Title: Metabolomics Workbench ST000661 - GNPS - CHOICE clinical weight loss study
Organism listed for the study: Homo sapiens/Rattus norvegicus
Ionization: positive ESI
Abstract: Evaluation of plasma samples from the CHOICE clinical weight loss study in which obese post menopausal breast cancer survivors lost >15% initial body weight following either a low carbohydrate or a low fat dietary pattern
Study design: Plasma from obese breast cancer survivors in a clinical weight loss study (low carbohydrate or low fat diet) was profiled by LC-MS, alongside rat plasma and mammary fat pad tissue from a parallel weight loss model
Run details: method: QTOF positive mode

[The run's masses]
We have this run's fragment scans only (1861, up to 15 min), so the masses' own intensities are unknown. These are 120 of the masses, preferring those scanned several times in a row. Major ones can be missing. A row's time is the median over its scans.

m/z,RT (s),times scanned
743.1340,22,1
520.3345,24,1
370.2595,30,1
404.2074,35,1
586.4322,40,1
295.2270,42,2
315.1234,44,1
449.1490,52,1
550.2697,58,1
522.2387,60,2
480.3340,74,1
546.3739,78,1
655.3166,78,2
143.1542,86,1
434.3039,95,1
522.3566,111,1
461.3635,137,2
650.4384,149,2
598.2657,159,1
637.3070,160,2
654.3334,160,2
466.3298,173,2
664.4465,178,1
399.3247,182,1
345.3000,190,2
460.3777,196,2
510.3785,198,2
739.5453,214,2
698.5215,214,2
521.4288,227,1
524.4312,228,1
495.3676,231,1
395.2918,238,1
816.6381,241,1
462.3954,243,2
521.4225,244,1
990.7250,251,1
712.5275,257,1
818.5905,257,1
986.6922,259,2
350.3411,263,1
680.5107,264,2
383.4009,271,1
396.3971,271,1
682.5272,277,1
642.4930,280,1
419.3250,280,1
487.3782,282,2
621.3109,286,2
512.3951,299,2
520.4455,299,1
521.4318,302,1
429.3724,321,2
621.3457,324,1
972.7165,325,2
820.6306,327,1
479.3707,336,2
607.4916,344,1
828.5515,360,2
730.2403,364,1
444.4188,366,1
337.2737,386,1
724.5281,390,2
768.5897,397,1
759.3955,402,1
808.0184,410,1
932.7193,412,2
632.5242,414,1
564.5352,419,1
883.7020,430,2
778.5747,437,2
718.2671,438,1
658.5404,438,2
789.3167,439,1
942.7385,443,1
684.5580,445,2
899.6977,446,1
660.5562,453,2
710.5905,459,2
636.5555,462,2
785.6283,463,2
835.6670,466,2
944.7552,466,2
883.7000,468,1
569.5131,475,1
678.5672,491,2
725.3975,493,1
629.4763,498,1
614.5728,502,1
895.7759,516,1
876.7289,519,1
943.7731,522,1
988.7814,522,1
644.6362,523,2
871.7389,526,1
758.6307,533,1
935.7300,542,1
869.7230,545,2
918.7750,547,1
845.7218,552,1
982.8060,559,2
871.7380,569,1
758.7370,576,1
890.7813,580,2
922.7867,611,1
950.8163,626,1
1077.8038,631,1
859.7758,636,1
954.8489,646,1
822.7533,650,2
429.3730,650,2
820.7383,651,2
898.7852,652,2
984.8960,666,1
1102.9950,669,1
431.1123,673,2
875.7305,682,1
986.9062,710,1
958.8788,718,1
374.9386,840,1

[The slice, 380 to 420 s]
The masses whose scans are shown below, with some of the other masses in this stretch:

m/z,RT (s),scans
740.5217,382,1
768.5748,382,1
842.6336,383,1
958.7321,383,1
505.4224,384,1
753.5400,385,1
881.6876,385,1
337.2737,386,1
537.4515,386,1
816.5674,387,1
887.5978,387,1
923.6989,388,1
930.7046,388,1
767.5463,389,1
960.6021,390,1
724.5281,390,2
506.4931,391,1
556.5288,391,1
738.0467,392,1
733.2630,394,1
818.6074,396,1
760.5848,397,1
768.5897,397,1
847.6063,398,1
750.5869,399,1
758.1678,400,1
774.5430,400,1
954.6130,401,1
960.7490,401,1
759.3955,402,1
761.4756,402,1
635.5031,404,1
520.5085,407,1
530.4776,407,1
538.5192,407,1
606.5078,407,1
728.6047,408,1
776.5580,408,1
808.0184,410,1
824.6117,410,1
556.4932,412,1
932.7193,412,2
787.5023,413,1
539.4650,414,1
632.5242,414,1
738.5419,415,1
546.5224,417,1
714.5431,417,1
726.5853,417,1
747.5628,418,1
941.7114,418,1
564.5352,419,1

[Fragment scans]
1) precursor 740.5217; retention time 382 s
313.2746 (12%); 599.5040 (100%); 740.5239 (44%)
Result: [M+H]+ of PE 36:4, C41H74NO8P (rule-based lipid annotation).
Peak assignments: 313.2746 = C19H37O3+ | 599.5040 = C39H67O4+ | 740.5239 = C41H75NO8P+ (precursor)

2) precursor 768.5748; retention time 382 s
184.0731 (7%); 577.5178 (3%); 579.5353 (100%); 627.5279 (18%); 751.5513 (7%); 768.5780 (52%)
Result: phosphatidylglycerol (or its isomer BMP); PG 34:0; C40H79O10P; [M+NH4]+.
Peak assignments: 579.5353 = C37H71O4+ | 751.5513 = C40H80O10P+ | 768.5780 = C40H83NO10P+ (precursor)

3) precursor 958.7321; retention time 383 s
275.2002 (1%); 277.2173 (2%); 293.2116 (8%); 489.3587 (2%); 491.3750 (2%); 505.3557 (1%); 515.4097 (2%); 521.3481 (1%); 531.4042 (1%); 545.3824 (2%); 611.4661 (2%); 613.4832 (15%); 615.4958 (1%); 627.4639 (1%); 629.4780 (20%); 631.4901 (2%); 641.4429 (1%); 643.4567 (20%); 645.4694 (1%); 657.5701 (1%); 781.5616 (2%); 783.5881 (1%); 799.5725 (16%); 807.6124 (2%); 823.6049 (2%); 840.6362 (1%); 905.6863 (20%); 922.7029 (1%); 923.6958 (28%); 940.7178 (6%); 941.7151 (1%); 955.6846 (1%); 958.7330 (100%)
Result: Mass differences fit H2O + NH3 to 923.6958. No confident formula. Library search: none. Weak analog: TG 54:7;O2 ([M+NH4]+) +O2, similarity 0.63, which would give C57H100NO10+.

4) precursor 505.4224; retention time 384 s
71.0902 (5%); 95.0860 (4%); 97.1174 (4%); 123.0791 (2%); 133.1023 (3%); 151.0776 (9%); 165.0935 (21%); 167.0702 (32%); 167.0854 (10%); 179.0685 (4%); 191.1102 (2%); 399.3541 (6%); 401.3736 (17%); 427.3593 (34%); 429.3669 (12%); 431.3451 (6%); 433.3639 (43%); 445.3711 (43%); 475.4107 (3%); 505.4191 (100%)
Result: By mass alone: 133.1023 C10H13+, 95.0860 C7H11+. No confident formula. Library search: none.

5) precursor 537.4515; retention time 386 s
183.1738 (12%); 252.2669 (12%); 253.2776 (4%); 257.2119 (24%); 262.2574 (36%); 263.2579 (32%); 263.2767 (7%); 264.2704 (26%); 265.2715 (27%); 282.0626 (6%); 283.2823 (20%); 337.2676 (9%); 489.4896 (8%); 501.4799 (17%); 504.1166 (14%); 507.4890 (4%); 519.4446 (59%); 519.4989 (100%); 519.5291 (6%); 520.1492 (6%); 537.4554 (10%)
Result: Ion formula C33H61O5+; adduct and structure open. Much of the strong signal is not assigned to this ion.

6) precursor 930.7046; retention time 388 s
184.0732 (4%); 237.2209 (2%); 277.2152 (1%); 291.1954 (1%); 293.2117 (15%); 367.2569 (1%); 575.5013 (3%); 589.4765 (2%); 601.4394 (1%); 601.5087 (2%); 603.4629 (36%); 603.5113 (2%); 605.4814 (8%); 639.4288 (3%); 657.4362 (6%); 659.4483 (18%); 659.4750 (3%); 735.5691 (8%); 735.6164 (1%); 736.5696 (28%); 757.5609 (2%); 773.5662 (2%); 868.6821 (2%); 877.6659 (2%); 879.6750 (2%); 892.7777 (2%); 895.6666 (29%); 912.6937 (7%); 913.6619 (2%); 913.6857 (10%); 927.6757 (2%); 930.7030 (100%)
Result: Mass differences fit H2O to 912.6937, H2O + NH3 to 895.6666. No confident formula. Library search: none.

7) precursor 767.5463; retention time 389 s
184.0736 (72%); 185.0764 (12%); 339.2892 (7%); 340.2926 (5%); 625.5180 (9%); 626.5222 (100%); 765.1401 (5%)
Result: Tentative composition C43H77NO8P+. What was isolated is the M+1 isotope of that ion.

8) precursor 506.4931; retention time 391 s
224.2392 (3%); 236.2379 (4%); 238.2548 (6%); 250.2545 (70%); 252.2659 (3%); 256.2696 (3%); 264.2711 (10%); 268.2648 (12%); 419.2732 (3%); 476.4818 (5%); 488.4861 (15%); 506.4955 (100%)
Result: Ion C33H64NO2+, likely [M+H-H2O]+ of C33H65NO3; structure open.
Peak assignments: 236.2379 = C16H30N+ | 250.2545 = C17H32N+ | 268.2648 = C17H34NO+ | 476.4818 = C32H62NO+ | 488.4861 = C33H62NO+ | 506.4955 = C33H64NO2+ (precursor)

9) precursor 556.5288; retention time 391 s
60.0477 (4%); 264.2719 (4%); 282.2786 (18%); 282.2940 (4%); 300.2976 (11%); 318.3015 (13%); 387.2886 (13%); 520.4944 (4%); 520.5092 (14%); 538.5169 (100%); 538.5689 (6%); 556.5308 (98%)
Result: Tentative composition C34H70NO4+.

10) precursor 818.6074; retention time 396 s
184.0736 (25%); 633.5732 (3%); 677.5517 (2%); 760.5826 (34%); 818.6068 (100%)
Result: ether phosphatidylcholine; PC O-40:7; C48H84NO7P; [M+H]+.
Peak assignments: 184.0736 = C5H15NO4P+ | 818.6068 = C48H85NO7P+ (precursor)

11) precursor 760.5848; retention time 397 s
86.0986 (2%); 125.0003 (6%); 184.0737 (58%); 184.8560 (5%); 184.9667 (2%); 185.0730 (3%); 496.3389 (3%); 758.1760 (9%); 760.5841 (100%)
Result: [M+H]+ of PC 34:1, C42H82NO8P (rule-based lipid annotation). Only the total of carbons and double bonds is known.
Peak assignments: 125.0003 = C2H6O4P+ | 184.0737 = C5H15NO4P+ | 496.3389 = C24H51NO7P+ | 760.5841 = C42H83NO8P+ (precursor)

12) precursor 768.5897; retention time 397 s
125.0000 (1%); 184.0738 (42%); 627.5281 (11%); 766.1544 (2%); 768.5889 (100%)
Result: Level 3: PC O-36:4 | C44H82NO7P | [M+H]+.
Peak assignments: 184.0738 = C5H15NO4P+ | 768.5889 = C44H83NO7P+ (precursor)

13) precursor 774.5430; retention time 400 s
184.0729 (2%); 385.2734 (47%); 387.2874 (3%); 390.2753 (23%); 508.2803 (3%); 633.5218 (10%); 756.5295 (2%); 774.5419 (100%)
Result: Ion C45H77NO7P+, likely [M+H]+ of C45H76NO7P; structure open.
Peak assignments: 184.0729 = C5H15NO4P+ | 390.2753 = C20H41NO4P+ | 508.2803 = C27H43NO6P+ | 756.5295 = C45H75NO6P+ | 774.5419 = C45H77NO7P+ (precursor)

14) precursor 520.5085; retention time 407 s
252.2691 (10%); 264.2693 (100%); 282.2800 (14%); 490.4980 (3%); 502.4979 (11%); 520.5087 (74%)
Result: Ion formula C34H66NO2+; adduct and structure open.
Peak assignments: 252.2691 = C17H34N+ | 264.2693 = C18H34N+ | 282.2800 = C18H36NO+ | 502.4979 = C34H64NO+ | 520.5087 = C34H66NO2+ (precursor)

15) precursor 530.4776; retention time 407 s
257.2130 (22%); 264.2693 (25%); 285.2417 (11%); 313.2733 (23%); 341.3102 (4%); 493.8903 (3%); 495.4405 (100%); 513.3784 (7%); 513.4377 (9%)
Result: Ion formula C31H64NO5+; adduct and structure open. Class: Glycerolipids.
Peak assignments: 257.2130 = C15H29O3+ | 264.2693 = C18H34N+ | 285.2417 = C17H33O3+ | 313.2733 = C19H37O3+ | 495.4405 = C31H59O4+

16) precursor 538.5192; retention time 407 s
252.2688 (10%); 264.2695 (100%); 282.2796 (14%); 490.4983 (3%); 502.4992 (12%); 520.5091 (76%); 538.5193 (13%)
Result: The fragments point to ceramide: Cer 18:1;O2/16:0, C34H67NO3, [M+H]+.
Peak assignments: 252.2688 = C17H34N+ | 264.2695 = C18H34N+ | 282.2796 = C18H36NO+ | 502.4992 = C34H64NO+ | 520.5091 = C34H66NO2+ | 538.5193 = C34H68NO3+ (precursor)

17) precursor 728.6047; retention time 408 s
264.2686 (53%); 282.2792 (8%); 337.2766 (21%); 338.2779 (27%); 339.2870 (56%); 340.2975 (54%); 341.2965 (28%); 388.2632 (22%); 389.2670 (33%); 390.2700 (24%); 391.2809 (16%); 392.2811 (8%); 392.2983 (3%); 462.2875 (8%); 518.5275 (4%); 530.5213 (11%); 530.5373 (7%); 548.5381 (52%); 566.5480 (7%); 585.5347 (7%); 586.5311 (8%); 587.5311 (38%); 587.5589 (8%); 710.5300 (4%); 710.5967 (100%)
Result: The fragments point to hexosylceramide: HexCer 18:1;O2/18:0, C42H81NO8, [M+H]+.
Peak assignments: 264.2686 = C18H34N+ | 282.2792 = C18H36NO+ | 337.2766 = C24H35N+• | 389.2670 = C24H37O4+ | 392.2811 = C23H38NO4+ | 548.5381 = C36H70NO2+ | 587.5589 = C36H75O5+ | 710.5967 = C42H80NO7+

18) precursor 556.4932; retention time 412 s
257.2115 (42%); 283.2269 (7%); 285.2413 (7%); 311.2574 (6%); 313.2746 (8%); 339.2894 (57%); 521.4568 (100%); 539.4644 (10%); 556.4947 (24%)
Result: Level 3: DG 12:0_18:1 | C33H62O5 | [M+NH4]+.
Peak assignments: 257.2115 = C15H29O3+ | 283.2269 = C17H31O3+ | 285.2413 = C17H33O3+ | 311.2574 = C19H35O3+ | 313.2746 = C19H37O3+ | 339.2894 = C21H39O3+ | 521.4568 = C33H61O4+ | 556.4947 = C33H66NO5+ (precursor)

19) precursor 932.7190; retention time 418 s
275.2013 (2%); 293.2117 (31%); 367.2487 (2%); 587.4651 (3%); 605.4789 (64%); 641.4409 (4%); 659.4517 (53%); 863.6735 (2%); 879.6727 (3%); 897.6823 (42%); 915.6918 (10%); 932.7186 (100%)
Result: Mass differences fit NH3 to 915.6918, H2O + NH3 to 897.6823. No confident formula. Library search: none.

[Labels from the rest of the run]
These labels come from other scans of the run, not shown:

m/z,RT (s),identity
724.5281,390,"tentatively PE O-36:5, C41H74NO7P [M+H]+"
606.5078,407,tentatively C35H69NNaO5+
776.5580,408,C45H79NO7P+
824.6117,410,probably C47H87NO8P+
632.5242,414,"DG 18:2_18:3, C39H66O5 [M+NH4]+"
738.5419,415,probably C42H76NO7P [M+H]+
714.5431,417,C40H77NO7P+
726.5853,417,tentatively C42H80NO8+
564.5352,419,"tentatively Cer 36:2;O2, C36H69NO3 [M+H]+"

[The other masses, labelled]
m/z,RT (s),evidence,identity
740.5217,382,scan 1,"PE 36:4, C41H74NO8P [M+H]+"
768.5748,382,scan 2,"PG 34:0 or its isomer BMP, C40H79O10P [M+NH4]+"
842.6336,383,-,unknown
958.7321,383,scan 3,unknown
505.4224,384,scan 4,unknown
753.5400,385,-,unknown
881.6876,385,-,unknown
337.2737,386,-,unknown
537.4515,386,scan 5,probably C33H61O5+ (the spectrum may be mixed)
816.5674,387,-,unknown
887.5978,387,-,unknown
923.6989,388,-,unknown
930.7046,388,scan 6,unknown
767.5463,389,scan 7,perhaps an isotope peak of C43H77NO8P+
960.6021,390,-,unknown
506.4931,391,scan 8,probably C33H65NO3 [M+H-H2O]+
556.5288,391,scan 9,tentatively C34H70NO4+
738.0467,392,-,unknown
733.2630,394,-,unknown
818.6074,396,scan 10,"PC O-40:7, C48H84NO7P [M+H]+"
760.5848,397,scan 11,"PC 34:1, C42H82NO8P [M+H]+"
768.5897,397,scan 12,"PC O-36:4, C44H82NO7P [M+H]+"
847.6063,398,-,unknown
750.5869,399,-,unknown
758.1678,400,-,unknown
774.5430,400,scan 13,probably C45H76NO7P [M+H]+
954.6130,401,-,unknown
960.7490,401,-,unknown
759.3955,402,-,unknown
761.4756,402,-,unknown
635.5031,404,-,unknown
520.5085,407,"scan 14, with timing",probably [M+H-H2O]+ of the molecule that gives 538.5192 (Cer 18:1;O2/16:0)
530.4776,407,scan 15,C31H64NO5+
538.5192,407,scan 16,"Cer 18:1;O2/16:0, C34H67NO3 [M+H]+"
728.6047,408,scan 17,"HexCer 18:1;O2/18:0, C42H81NO8 [M+H]+"
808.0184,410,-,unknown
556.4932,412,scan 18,"DG 12:0_18:1, C33H62O5 [M+NH4]+"
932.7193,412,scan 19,unknown
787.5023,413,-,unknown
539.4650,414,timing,probably [M+H]+ of the molecule that gives 556.4932 (DG 12:0_18:1)
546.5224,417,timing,probably [M+H-H2O]+ of the molecule that gives 564.5352 (tentatively Cer 36:2;O2)
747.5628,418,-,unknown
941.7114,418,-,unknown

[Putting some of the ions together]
- At 407 s, 2 masses probably come from one molecule, Cer 18:1;O2/16:0 (C34H67NO3): 538.5192 [M+H]+ and 520.5085 [M+H-H2O]+.
- At 412 s, 2 masses probably come from one molecule, DG 12:0_18:1 (C33H62O5): 556.4932 [M+NH4]+ and 539.4650 [M+H]+.
- At 419 s, 2 masses probably come from one molecule, tentatively Cer 36:2;O2 (C36H69NO3): 564.5352 [M+H]+ and 546.5224 [M+H-H2O]+.